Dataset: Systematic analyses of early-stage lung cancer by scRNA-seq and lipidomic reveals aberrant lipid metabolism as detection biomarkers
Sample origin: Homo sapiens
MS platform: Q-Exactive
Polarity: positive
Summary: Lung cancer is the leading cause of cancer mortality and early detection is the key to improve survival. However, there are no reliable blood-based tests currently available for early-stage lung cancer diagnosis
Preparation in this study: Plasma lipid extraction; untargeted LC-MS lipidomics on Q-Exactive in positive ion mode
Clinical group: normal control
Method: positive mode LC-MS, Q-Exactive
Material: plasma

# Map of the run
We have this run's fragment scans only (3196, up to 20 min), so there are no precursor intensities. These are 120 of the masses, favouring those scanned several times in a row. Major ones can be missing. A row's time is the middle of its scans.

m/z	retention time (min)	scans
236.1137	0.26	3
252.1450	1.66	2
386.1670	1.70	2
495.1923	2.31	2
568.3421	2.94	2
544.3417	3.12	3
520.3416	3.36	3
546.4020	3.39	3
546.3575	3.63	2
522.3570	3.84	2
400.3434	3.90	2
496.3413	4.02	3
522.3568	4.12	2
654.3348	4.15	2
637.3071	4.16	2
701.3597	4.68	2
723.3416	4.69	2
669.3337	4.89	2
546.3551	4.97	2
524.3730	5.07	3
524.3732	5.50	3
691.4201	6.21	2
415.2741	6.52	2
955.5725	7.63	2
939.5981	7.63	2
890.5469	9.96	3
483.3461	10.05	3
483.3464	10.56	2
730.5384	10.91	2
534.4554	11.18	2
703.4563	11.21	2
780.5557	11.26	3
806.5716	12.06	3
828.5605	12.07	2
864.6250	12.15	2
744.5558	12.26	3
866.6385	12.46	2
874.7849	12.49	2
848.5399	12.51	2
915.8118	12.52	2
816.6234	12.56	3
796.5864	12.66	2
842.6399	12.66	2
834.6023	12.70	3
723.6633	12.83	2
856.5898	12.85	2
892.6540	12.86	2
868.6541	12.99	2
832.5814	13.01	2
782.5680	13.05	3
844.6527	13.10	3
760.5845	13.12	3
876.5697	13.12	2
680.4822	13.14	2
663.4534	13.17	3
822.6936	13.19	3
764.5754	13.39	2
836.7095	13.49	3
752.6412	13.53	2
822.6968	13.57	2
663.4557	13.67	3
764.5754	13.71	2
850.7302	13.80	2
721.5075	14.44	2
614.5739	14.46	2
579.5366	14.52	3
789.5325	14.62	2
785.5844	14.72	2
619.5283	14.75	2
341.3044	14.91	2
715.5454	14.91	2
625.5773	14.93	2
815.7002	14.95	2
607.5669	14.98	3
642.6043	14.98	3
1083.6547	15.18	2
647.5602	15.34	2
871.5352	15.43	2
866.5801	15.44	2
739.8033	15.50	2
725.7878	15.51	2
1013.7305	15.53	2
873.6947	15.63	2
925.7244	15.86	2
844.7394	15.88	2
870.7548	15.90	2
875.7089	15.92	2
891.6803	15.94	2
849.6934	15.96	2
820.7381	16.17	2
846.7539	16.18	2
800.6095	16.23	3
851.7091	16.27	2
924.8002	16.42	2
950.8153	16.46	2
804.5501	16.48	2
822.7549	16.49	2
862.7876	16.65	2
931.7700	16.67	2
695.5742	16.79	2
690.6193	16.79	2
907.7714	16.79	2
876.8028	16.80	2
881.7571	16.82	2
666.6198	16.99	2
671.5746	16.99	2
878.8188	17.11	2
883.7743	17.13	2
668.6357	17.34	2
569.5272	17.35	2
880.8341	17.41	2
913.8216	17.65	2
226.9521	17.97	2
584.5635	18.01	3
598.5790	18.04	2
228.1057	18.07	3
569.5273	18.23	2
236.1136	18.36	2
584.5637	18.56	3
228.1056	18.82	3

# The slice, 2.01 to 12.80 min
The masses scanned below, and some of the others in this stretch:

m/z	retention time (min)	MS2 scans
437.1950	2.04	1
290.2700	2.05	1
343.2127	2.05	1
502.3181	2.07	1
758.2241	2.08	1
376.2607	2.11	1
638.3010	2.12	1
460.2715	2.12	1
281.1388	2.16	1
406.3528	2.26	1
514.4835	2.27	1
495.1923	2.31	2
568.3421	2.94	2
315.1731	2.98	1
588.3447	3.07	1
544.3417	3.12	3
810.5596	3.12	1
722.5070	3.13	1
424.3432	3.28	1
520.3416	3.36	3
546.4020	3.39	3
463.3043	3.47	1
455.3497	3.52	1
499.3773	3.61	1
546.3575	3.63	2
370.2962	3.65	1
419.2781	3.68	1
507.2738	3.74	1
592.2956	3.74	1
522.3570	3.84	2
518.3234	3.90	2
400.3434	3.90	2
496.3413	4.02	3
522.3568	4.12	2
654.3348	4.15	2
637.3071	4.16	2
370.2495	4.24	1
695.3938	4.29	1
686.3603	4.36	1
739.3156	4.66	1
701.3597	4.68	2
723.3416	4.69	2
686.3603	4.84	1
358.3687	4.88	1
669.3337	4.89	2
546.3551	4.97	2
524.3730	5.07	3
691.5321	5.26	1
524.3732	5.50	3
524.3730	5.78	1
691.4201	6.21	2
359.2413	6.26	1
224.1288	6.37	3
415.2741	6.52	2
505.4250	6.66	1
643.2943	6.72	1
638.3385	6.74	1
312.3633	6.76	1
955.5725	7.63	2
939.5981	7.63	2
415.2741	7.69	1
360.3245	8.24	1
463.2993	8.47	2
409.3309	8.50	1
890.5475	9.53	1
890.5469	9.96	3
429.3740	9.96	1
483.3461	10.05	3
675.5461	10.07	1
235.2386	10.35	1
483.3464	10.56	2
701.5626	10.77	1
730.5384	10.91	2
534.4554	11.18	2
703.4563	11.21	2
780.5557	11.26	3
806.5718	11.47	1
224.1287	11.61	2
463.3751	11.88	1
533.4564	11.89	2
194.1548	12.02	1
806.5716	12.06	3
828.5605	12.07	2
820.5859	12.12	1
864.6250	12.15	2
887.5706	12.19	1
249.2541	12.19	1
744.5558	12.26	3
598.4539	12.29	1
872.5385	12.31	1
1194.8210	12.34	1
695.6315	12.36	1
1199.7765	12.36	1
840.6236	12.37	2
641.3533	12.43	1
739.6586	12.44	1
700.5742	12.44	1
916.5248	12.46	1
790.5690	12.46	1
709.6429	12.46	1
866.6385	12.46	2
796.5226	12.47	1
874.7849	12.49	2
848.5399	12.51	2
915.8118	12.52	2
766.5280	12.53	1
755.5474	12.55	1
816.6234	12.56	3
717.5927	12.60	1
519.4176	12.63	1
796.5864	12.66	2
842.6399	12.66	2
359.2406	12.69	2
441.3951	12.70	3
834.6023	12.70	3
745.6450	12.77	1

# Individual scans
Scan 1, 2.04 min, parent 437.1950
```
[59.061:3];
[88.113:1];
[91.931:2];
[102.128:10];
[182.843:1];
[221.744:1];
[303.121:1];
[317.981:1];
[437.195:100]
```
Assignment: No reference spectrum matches. No formula scored well. By mass alone: 102.128 C6H16N+, 88.113 C5H14N+, 59.061 C2H7N2+.

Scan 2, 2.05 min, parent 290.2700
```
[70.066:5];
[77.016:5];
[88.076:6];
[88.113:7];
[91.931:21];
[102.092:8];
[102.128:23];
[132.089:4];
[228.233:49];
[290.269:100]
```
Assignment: Tentative composition C16H36NO3+.
Peak formulas, by exact mass:
70.066 = C4H8N+
88.076 = C4H10NO+
88.113 = C5H14N+
102.092 = C5H12NO+ (loss of C11H24O2)
102.128 = C6H16N+ (loss of C10H20O3)
228.233 = C14H30NO+ (loss of C2H6O2)
290.269 = precursor
Ranked candidates for C16H35NO3 [M+H]+:
2-[decyl-[2-(2-hydroxyethoxy)ethyl]amino]ethanol, CCCCCCCCCCN(CCO)CCOCCO: 0.25
something else: 0.75

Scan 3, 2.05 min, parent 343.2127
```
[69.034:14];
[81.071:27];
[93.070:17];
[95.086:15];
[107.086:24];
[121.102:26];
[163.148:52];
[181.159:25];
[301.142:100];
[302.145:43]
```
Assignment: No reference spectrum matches. No formula scored well. Precursor loses C6H10O5 to 181.159, C6H12O6 to 163.148. By mass alone: 163.148 C12H19+, 121.102 C9H13+, 107.086 C8H11+, 95.086 C7H11+, 93.070 C7H9+, 81.071 C6H9+, 69.034 C4H5O+.

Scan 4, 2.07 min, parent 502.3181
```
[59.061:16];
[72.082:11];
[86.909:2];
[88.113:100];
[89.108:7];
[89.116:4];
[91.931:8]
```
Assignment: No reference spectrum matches. No formula scored well. By mass alone: 89.108 C4H13N2+, 88.113 C5H14N+, 72.082 C4H10N+, 59.061 C2H7N2+.

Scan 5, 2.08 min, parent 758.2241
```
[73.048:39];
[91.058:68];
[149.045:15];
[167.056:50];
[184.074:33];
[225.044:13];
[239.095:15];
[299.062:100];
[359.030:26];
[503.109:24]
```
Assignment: Likely siloxane background ion.

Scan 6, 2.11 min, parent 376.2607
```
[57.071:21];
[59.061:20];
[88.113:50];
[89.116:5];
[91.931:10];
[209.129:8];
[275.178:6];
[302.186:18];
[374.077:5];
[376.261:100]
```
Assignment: C21H34N3O3+; most likely C21H33N3O3 as [M+H]+. No structure assigned. This scan alone may not settle the call.
Peak formulas, by exact mass:
57.071 = C4H9+
59.061 = C2H7N2+
88.113 = C5H14N+
209.129 = C11H17N2O2+ (loss of C10H17NO)
275.178 = C16H23N2O2+ (loss of C5H11NO)
302.186 = C17H24N3O2+ (loss of C4H10O)
376.261 = precursor
Ranked candidates for C21H33N3O3 [M+H]+:
CC(C)(C)C(=O)Nc1cc(NC(=O)C(C)(C)C)cc(NC(=O)C(C)(C)C)c1: 0.29
CC(C)(C)C(=O)c1c(N)c(C(=O)C(C)(C)C)c(N)c(C(=O)C(C)(C)C)c1N: 0.06
CC(C)(C)C(=O)Nc1cccc(NC(=O)C(C)(C)C)c1NC(=O)C(C)(C)C: 0.04
CC(C)CC(=O)Nc1cc(NC(=O)C(C)(C)C)cc(NC(=O)C(C)(C)C)c1: 0.03
something else: 0.58

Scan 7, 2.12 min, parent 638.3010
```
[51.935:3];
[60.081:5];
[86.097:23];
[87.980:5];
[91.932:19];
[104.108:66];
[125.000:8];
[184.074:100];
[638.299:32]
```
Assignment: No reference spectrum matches. Candidate ion formulas, none certain: C26H49NNaO15+ 0.11. By mass alone: 104.108 C5H14NO+, 86.097 C5H12N+, 60.081 C3H10N+. Commonly read as 104.108 (choline), though other structures fit.

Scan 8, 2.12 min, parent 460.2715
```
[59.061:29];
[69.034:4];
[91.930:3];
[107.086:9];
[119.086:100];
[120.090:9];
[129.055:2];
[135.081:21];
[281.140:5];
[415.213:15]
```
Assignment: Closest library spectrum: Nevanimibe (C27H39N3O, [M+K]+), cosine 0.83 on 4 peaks; too weak to name it. No formula scored well. Precursor loses C2H7N to 415.213. By mass alone: 119.086 C9H11+, 107.086 C8H11+, 59.061 C2H7N2+.

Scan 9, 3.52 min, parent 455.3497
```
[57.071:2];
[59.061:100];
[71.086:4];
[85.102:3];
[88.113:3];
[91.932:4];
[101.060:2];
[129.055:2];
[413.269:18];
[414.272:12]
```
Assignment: The ion is C25H47N2O5+. This ion alone may not settle the call.
Peak formulas, by exact mass:
59.061 = C2H7N2+
71.086 = C5H11+

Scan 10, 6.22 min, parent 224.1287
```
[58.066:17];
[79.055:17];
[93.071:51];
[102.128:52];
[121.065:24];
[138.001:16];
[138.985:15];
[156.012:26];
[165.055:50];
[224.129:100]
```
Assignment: Tentative composition C12H18NO3+.
Peak formulas, by exact mass:
58.066 = C3H8N+ (loss of C9H10O3)
79.055 = C6H7+ (loss of C6H11NO3)
93.071 = C7H9+ (loss of C5H9NO3)
121.065 = C8H9O+ (loss of C4H9NO2)
165.055 = C9H9O3+ (loss of C3H9N)
224.129 = precursor

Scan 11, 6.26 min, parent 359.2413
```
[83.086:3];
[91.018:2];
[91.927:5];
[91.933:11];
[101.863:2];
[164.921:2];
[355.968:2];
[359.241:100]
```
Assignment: The ion is C17H36NaO6+. This ion alone may not settle the call.

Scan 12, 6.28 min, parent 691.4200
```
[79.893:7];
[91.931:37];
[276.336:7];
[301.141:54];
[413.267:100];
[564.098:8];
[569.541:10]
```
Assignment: Tentative composition C40H60NaO8+. This scan alone may not settle the call.
Peak formulas, by exact mass:
301.141 = C16H22NaO4+
413.267 = C24H38NaO4+

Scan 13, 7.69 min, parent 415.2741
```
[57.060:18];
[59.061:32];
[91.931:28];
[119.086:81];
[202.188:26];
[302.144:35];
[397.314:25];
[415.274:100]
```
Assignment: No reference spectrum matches. Candidate ion formulas, none certain: C28H35N2O+ 0.13. By mass alone: 119.086 C9H11+, 59.061 C2H7N2+.

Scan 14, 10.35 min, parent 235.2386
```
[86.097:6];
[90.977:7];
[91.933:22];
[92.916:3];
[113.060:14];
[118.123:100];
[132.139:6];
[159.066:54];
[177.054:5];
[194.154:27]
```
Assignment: Possibly a dimer of the ion at 118.123. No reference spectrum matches. No formula scored well. By mass alone: 132.139 C7H18NO+, 118.123 C6H16NO+.

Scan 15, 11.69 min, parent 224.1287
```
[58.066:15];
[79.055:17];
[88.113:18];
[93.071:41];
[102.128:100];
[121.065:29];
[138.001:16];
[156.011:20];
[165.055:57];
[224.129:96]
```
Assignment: The ion is C12H18NO3+.
Peak formulas, by exact mass:
58.066 = C3H8N+ (loss of C9H10O3)
79.055 = C6H7+ (loss of C6H11NO3)
88.113 = C5H14N+ (loss of C7H4O3)
93.071 = C7H9+ (loss of C5H9NO3)
121.065 = C8H9O+ (loss of C4H9NO2)
165.055 = C9H9O3+ (loss of C3H9N)
224.129 = precursor

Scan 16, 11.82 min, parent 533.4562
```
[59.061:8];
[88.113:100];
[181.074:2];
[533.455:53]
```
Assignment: The ion is C32H62NaO4+. This ion alone may not settle the call. Some main peaks are unassigned, so the spectrum may be mixed.

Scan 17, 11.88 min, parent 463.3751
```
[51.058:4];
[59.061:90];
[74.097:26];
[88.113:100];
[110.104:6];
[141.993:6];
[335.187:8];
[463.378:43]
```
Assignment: Tentative composition C27H52NaO4+. This ion alone may not settle the call. Some main peaks are unassigned, so the spectrum may be mixed.

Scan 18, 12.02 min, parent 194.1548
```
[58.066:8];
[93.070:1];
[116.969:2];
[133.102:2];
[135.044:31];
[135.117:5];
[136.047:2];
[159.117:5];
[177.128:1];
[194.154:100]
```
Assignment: C12H20NO+; most likely C12H19NO as [M+H]+. No structure assigned.

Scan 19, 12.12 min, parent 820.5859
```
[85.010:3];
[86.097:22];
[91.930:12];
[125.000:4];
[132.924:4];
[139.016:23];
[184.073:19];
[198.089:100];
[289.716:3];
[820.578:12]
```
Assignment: Tentative composition C47H83NO8P+.
Peak formulas, by exact mass:
86.097 = C5H12N+
139.016 = C3H8O4P+
184.073 = C5H15NO4P+
198.089 = C6H17NO4P+

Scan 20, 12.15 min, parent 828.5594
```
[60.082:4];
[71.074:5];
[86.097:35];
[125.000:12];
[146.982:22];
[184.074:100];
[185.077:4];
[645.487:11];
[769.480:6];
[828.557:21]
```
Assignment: Likely the lipid PC 40:9 (C48H78NO8P, [M+H]+). This scan alone may not settle the call.
Peak formulas, by exact mass:
86.097 = C5H12N+
125.000 = C2H6O4P+
184.074 = C5H15NO4P+
645.487 = C36H70O7P+ (loss of C12H9NO)
769.480 = C45H70O8P+ (loss of C3H9N)
828.557 = precursor

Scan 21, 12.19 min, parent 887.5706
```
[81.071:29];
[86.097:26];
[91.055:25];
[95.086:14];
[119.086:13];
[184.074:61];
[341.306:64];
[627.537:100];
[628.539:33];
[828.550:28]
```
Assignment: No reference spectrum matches. No formula scored well. By mass alone: 119.086 C9H11+, 95.086 C7H11+, 91.055 C7H7+, 86.097 C5H12N+, 81.071 C6H9+. Commonly read as 91.055 (benzyl or tropylium), though other structures fit.

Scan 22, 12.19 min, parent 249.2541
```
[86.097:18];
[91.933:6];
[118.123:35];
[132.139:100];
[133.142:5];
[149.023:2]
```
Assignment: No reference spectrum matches. No formula scored well. By mass alone: 132.139 C7H18NO+, 118.123 C6H16NO+.

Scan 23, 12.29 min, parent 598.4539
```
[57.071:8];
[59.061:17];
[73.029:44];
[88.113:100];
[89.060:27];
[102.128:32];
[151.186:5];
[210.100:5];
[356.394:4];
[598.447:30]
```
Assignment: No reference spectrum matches. No formula scored well. By mass alone: 102.128 C6H16N+, 89.060 C4H9O2+, 88.113 C5H14N+, 73.029 C3H5O2+, 59.061 C2H7N2+, 57.071 C4H9+. Commonly read as 89.060 (polyethylene glycol unit), though other structures fit.

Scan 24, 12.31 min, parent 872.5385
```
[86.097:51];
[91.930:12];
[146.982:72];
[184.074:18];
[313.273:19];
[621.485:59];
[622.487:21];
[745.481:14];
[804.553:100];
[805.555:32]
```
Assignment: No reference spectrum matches. No formula scored well. By mass alone: 86.097 C5H12N+.

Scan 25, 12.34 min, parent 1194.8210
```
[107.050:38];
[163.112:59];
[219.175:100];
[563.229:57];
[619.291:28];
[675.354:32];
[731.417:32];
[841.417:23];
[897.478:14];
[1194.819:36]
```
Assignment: [M+NH4]+ of C73H108O12, probably Antioxidant 1010, CC(C)(C)c1cc(CCC(=O)OCC(COC(=O)CCc2cc(C(C)(C)C)c(O)c(C(C)(C)C)c2)(COC(=O)CCc2cc(C(C)(C)C)c(O)c(C(C)(C)C)c2)COC(=O)CCc2cc(C(C)(C)C)c(O)c(C(C)(C)C)c2)cc(C(C)(C)C)c1O. This ion alone may not settle the call.
Peak formulas, by exact mass:
107.050 = C7H7O+ hydroxybenzyl
163.112 = C11H15O+
219.175 = C15H23O+ (*Cc1cc(C(C)(C)C)c(O)c(C(C)(C)C)c1)
675.354 = C40H51O9+
731.417 = C44H59O9+
841.417 = C49H61O12+
897.478 = C53H69O12+
1194.819 = precursor

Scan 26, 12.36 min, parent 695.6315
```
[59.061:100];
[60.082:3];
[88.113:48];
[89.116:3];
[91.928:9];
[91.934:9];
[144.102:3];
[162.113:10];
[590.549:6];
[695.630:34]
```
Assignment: Tentative composition C42H83N2O5+. This scan alone may not settle the call.
Peak formulas, by exact mass:
59.061 = C2H7N2+
88.113 = C5H14N+
162.113 = C7H16NO3+
695.630 = precursor

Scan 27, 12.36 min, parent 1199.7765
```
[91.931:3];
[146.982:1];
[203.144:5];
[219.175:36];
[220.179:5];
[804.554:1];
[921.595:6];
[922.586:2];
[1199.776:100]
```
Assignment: Comes out with scan 25, and together they fit one molecule, C73H108O12, as [M+NH4]+ there and [M+Na]+ here. Best structure, with high confidence: Antioxidant 1010, CC(C)(C)c1cc(CCC(=O)OCC(COC(=O)CCc2cc(C(C)(C)C)c(O)c(C(C)(C)C)c2)(COC(=O)CCc2cc(C(C)(C)C)c(O)c(C(C)(C)C)c2)COC(=O)CCc2cc(C(C)(C)C)c(O)c(C(C)(C)C)c2)cc(C(C)(C)C)c1O (C73H108O12, [M+Na]+).
Peak formulas, by exact mass:
203.144 = C14H19O+
219.175 = C15H23O+ (*Cc1cc(C(C)(C)C)c(O)c(C(C)(C)C)c1)
1199.776 = precursor
Ranked candidates for C73H108O12 [M+Na]+:
Antioxidant 1010, CC(C)(C)c1cc(CCC(=O)OCC(COC(=O)CCc2cc(C(C)(C)C)c(O)c(C(C)(C)C)c2)(COC(=O)CCc2cc(C(C)(C)C)c(O)c(C(C)(C)C)c2)COC(=O)CCc2cc(C(C)(C)C)c(O)c(C(C)(C)C)c2)cc(C(C)(C)C)c1O: 0.94
something else: 0.06

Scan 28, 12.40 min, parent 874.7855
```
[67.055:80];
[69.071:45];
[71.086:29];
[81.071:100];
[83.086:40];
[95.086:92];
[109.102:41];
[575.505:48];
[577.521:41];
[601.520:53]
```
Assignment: [M+NH4]+ of TG 52:3, C55H100O6 (rule-based lipid annotation).
Peak formulas, by exact mass:
67.055 = C5H7+
69.071 = C5H9+
71.086 = C5H11+
81.071 = C6H9+
83.086 = C6H11+
95.086 = C7H11+
109.102 = C8H13+
575.505 = C37H67O4+
577.521 = C37H69O4+
601.520 = C39H69O4+

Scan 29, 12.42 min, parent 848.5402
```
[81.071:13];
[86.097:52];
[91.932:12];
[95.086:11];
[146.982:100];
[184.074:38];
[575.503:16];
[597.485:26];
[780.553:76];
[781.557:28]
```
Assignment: Tentative composition C45H80NNaO10P+. This ion alone may not settle the call.
Peak formulas, by exact mass:
81.071 = C6H9+
86.097 = C5H12N+
95.086 = C7H11+
146.982 = C2H5NaO4P+

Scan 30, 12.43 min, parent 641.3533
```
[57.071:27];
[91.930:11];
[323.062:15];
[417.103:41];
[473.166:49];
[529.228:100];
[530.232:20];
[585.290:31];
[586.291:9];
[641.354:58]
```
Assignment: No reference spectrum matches. No formula scored well. Precursor loses C4H8 to 585.290. By mass alone: 57.071 C4H9+.

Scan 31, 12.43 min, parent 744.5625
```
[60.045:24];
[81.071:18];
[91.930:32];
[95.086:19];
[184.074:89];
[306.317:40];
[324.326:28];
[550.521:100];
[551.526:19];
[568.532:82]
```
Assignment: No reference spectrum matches. No formula scored well. Precursor loses C6H8O6 to 568.532. By mass alone: 95.086 C7H11+, 81.071 C6H9+, 60.045 C2H6NO+.

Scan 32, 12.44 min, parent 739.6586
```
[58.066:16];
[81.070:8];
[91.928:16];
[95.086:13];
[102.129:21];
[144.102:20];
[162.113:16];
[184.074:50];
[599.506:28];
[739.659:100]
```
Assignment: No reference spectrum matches. No formula scored well. By mass alone: 102.129 C6H16N+, 95.086 C7H11+, 81.070 C6H9+, 58.066 C3H8N+.

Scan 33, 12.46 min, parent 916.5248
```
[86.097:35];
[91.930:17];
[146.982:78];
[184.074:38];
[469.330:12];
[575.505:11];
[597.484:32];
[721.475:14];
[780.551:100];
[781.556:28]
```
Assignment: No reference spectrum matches. No formula scored well. By mass alone: 86.097 C5H12N+.

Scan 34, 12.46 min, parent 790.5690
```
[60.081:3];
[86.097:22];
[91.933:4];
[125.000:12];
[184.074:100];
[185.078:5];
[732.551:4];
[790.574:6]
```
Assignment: Tentative composition C44H82NNaO7P+. This ion alone may not settle the call.
Peak formulas, by exact mass:
86.097 = C5H12N+
790.574 = precursor

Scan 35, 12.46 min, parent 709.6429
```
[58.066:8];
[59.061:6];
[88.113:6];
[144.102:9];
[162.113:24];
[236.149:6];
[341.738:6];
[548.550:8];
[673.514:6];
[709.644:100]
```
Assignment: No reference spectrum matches. No formula scored well. By mass alone: 88.113 C5H14N+, 59.061 C2H7N2+, 58.066 C3H8N+.

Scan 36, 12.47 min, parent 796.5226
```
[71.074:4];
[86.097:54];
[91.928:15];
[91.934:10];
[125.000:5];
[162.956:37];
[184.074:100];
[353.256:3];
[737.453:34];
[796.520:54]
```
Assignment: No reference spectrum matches. No formula scored well. Precursor loses C3H9N to 737.453. By mass alone: 86.097 C5H12N+.

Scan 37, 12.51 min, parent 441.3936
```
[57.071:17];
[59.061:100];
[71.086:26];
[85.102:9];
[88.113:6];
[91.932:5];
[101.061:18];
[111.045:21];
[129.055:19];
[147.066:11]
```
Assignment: C27H53O4+; most likely C27H52O4 as [M+H]+. No structure assigned. Likely class: Fatty Acyls.
Peak formulas, by exact mass:
57.071 = C4H9+
71.086 = C5H11+
85.102 = C6H13+
101.061 = C5H9O2+
111.045 = C6H7O2+
129.055 = C6H9O3+
147.066 = C6H11O4+
Ranked candidates for C27H52O4 [M+H]+:
CCCCCCCCCCCCCOC(=O)CCCCC(=O)OCCCCCCCC (in silico): 0.14
something else: 0.86

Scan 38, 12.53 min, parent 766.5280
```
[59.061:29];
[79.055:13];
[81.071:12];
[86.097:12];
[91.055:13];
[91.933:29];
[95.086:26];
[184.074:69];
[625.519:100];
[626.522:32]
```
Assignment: Tentative composition C43H75NO8P+. What was isolated is the M+2 isotope of that ion.

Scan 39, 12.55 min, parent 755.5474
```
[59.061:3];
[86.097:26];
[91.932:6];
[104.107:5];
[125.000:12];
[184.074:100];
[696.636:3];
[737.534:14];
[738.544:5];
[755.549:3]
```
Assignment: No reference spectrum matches. No formula scored well. By mass alone: 104.107 C5H14NO+, 86.097 C5H12N+.

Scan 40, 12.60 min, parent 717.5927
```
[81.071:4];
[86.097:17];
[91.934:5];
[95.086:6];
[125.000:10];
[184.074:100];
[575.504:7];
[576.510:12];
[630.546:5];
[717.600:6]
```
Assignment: SM 35:1;O2, C40H81N2O6P, [M+H]+; sphingomyelin by its class-specific fragments.
Peak formulas, by exact mass:
81.071 = C6H9+
86.097 = C5H12N+
95.086 = C7H11+
125.000 = C2H6O4P+
184.074 = C5H15NO4P+
717.600 = precursor

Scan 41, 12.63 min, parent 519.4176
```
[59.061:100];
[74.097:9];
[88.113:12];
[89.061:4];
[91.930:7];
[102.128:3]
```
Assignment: Level 4: C31H54N2O4 | [M+H]+.
Peak formulas, by exact mass:
59.061 = C2H7N2+
74.097 = C4H12N+
88.113 = C5H14N+

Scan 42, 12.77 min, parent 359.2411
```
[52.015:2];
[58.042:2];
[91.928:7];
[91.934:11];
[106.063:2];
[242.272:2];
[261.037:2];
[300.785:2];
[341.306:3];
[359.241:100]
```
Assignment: The ion is C17H36NaO6+. This ion alone may not settle the call.

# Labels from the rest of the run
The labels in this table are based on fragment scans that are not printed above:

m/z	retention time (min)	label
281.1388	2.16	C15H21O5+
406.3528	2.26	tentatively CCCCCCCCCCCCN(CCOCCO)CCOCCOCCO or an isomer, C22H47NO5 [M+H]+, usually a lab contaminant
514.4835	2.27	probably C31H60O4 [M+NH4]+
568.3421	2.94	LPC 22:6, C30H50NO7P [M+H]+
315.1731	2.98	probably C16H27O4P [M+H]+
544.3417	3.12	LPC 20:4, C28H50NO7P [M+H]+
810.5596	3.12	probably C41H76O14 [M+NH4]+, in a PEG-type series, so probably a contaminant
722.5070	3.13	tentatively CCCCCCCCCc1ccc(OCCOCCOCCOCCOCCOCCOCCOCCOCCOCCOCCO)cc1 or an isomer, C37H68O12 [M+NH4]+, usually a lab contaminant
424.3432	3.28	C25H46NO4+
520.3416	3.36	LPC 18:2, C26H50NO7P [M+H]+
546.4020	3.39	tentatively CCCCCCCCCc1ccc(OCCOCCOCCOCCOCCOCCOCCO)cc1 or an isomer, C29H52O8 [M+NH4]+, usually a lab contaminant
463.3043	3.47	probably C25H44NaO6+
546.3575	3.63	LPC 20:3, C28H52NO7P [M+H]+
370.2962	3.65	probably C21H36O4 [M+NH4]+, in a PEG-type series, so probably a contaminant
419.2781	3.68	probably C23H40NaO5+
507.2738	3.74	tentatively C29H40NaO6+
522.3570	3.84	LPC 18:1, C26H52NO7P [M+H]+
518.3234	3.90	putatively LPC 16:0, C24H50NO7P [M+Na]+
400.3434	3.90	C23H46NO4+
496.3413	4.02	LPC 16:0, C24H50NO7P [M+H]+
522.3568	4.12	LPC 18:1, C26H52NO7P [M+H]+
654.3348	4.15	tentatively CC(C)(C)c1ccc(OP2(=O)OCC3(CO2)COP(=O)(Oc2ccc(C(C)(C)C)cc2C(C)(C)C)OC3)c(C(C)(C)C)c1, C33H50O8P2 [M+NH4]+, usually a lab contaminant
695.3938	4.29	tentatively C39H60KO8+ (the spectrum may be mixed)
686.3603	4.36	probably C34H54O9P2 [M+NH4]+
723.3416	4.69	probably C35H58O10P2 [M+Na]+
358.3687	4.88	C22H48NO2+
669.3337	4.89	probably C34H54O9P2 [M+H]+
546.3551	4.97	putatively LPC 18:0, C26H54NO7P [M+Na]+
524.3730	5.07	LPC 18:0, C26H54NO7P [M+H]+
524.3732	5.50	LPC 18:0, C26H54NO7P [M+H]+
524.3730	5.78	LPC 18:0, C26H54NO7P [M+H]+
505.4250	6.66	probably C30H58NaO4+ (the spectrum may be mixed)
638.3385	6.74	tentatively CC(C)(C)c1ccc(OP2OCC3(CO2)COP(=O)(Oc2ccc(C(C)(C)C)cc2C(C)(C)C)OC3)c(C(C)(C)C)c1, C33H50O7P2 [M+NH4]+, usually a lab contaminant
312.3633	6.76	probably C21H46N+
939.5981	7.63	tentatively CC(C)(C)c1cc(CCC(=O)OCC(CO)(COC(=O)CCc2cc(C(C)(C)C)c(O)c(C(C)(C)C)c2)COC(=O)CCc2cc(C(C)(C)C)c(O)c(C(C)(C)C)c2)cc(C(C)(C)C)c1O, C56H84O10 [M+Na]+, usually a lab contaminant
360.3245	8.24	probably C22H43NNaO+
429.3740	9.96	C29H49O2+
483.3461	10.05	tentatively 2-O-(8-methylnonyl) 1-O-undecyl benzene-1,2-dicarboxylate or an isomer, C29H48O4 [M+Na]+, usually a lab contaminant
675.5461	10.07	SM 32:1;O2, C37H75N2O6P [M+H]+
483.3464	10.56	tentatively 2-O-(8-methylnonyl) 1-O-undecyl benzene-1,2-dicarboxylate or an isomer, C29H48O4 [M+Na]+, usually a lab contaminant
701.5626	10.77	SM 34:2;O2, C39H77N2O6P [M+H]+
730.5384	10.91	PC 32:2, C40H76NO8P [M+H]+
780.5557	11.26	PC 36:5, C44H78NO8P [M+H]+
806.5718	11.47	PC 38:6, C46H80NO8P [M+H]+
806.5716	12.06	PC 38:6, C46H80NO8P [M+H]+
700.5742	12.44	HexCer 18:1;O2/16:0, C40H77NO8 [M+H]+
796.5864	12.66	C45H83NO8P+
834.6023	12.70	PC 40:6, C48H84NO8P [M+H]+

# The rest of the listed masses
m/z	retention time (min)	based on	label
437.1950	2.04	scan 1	unlabelled
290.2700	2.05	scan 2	tentatively C16H36NO3+
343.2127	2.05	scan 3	unlabelled
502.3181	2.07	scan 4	unlabelled
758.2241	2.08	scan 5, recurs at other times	probably a siloxane background ion (perhaps background, or a peak's tail)
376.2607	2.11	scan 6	probably C21H33N3O3 [M+H]+
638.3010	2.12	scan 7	unlabelled
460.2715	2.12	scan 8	unlabelled
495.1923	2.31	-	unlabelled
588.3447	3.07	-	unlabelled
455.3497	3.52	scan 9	probably C25H47N2O5+
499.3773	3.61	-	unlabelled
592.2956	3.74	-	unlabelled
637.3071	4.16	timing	probably [M+H]+ of the molecule that gives 654.3348 (C33H50O8P2), usually a lab contaminant
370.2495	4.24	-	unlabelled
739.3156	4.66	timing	probably [M+K]+ of the molecule that gives 723.3416 (C35H58O10P2)
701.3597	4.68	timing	probably [M+H]+ of the molecule that gives 723.3416 (C35H58O10P2)
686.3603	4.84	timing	probably [M+NH4]+ of the molecule that gives 669.3337 (C34H54O9P2)
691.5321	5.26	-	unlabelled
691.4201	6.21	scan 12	tentatively C40H60NaO8+
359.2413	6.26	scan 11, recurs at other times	probably C17H36NaO6+ (perhaps background, or a peak's tail)
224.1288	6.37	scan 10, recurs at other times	tentatively C12H18NO3+ (perhaps background, or a peak's tail)
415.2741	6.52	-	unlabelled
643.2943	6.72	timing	probably [M+Na]+ of the molecule that gives 638.3385 (C33H50O7P2), usually a lab contaminant
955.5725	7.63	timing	probably [M+K]+ of the molecule that gives 939.5981 (C56H84O10), usually a lab contaminant
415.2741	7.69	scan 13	unlabelled
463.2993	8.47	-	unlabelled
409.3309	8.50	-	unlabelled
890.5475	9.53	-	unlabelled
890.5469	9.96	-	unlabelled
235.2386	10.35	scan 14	unlabelled
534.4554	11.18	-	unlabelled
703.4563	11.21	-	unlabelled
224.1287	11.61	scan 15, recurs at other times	C12H18NO3+ (perhaps background, or a peak's tail)
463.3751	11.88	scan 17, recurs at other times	tentatively C27H52NaO4+ (the spectrum may be mixed) (perhaps background, or a peak's tail)
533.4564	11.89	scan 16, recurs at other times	probably C32H62NaO4+ (the spectrum may be mixed) (perhaps background, or a peak's tail)
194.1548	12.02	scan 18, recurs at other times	probably C12H19NO [M+H]+ (perhaps background, or a peak's tail)
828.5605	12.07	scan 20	likely PC 40:9, C48H78NO8P [M+H]+
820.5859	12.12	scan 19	tentatively C47H83NO8P+
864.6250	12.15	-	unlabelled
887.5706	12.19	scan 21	unlabelled
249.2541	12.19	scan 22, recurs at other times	unlabelled (perhaps background, or a peak's tail)
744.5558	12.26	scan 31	unlabelled
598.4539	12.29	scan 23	unlabelled
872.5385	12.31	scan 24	unlabelled
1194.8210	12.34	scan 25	likely Antioxidant 1010, C73H108O12 [M+NH4]+, usually a lab contaminant
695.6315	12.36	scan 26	tentatively C42H83N2O5+
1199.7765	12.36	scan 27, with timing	probably [M+Na]+ of the molecule that gives 1194.8210 (likely Antioxidant 1010), usually a lab contaminant
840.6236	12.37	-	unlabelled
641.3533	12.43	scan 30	unlabelled
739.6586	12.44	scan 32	unlabelled
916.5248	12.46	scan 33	unlabelled
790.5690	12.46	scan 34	tentatively C44H82NNaO7P+
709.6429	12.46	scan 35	unlabelled
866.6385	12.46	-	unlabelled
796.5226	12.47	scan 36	unlabelled
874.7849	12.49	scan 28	TG 52:3, C55H100O6 [M+NH4]+
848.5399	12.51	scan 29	tentatively C45H80NNaO10P+
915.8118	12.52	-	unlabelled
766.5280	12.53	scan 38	perhaps an isotope peak of C43H75NO8P+
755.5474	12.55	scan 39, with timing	probably [M+K]+ of the molecule that gives 717.5927 (SM 35:1;O2)
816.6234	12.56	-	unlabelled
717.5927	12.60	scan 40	SM 35:1;O2, C40H81N2O6P [M+H]+
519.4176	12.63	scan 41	probably C31H54N2O4 [M+H]+
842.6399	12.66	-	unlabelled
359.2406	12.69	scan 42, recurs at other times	probably C17H36NaO6+ (perhaps background, or a peak's tail)
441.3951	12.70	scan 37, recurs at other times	probably C27H52O4 [M+H]+ (perhaps background, or a peak's tail)
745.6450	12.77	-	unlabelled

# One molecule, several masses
- At 4.15 min, 2 masses probably come from one molecule, tentatively CC(C)(C)c1ccc(OP2(=O)OCC3(CO2)COP(=O)(Oc2ccc(C(C)(C)C)cc2C(C)(C)C)OC3)c(C(C)(C)C)c1 (C33H50O8P2), usually a lab contaminant: 654.3348 [M+NH4]+ and 637.3071 [M+H]+.
- At 4.69 min, 3 masses probably come from one molecule, C35H58O10P2: 723.3416 [M+Na]+, 701.3597 [M+H]+ and 739.3156 [M+K]+.
- At 4.89 min, 2 masses probably come from one molecule, C34H54O9P2: 669.3337 [M+H]+ and 686.3603 [M+NH4]+.
- At 6.74 min, 2 masses probably come from one molecule, tentatively CC(C)(C)c1ccc(OP2OCC3(CO2)COP(=O)(Oc2ccc(C(C)(C)C)cc2C(C)(C)C)OC3)c(C(C)(C)C)c1 (C33H50O7P2), usually a lab contaminant: 638.3385 [M+NH4]+ and 643.2943 [M+Na]+.
- At 7.63 min, 2 masses probably come from one molecule, tentatively CC(C)(C)c1cc(CCC(=O)OCC(CO)(COC(=O)CCc2cc(C(C)(C)C)c(O)c(C(C)(C)C)c2)COC(=O)CCc2cc(C(C)(C)C)c(O)c(C(C)(C)C)c2)cc(C(C)(C)C)c1O (C56H84O10), usually a lab contaminant: 939.5981 [M+Na]+ and 955.5725 [M+K]+.
- At 12.34 min, 2 masses probably come from one molecule, likely Antioxidant 1010 (C73H108O12), usually a lab contaminant: 1194.8210 [M+NH4]+ and 1199.7765 [M+Na]+.
- At 12.60 min, 2 masses probably come from one molecule, SM 35:1;O2 (C40H81N2O6P): 717.5927 [M+H]+ and 755.5474 [M+K]+.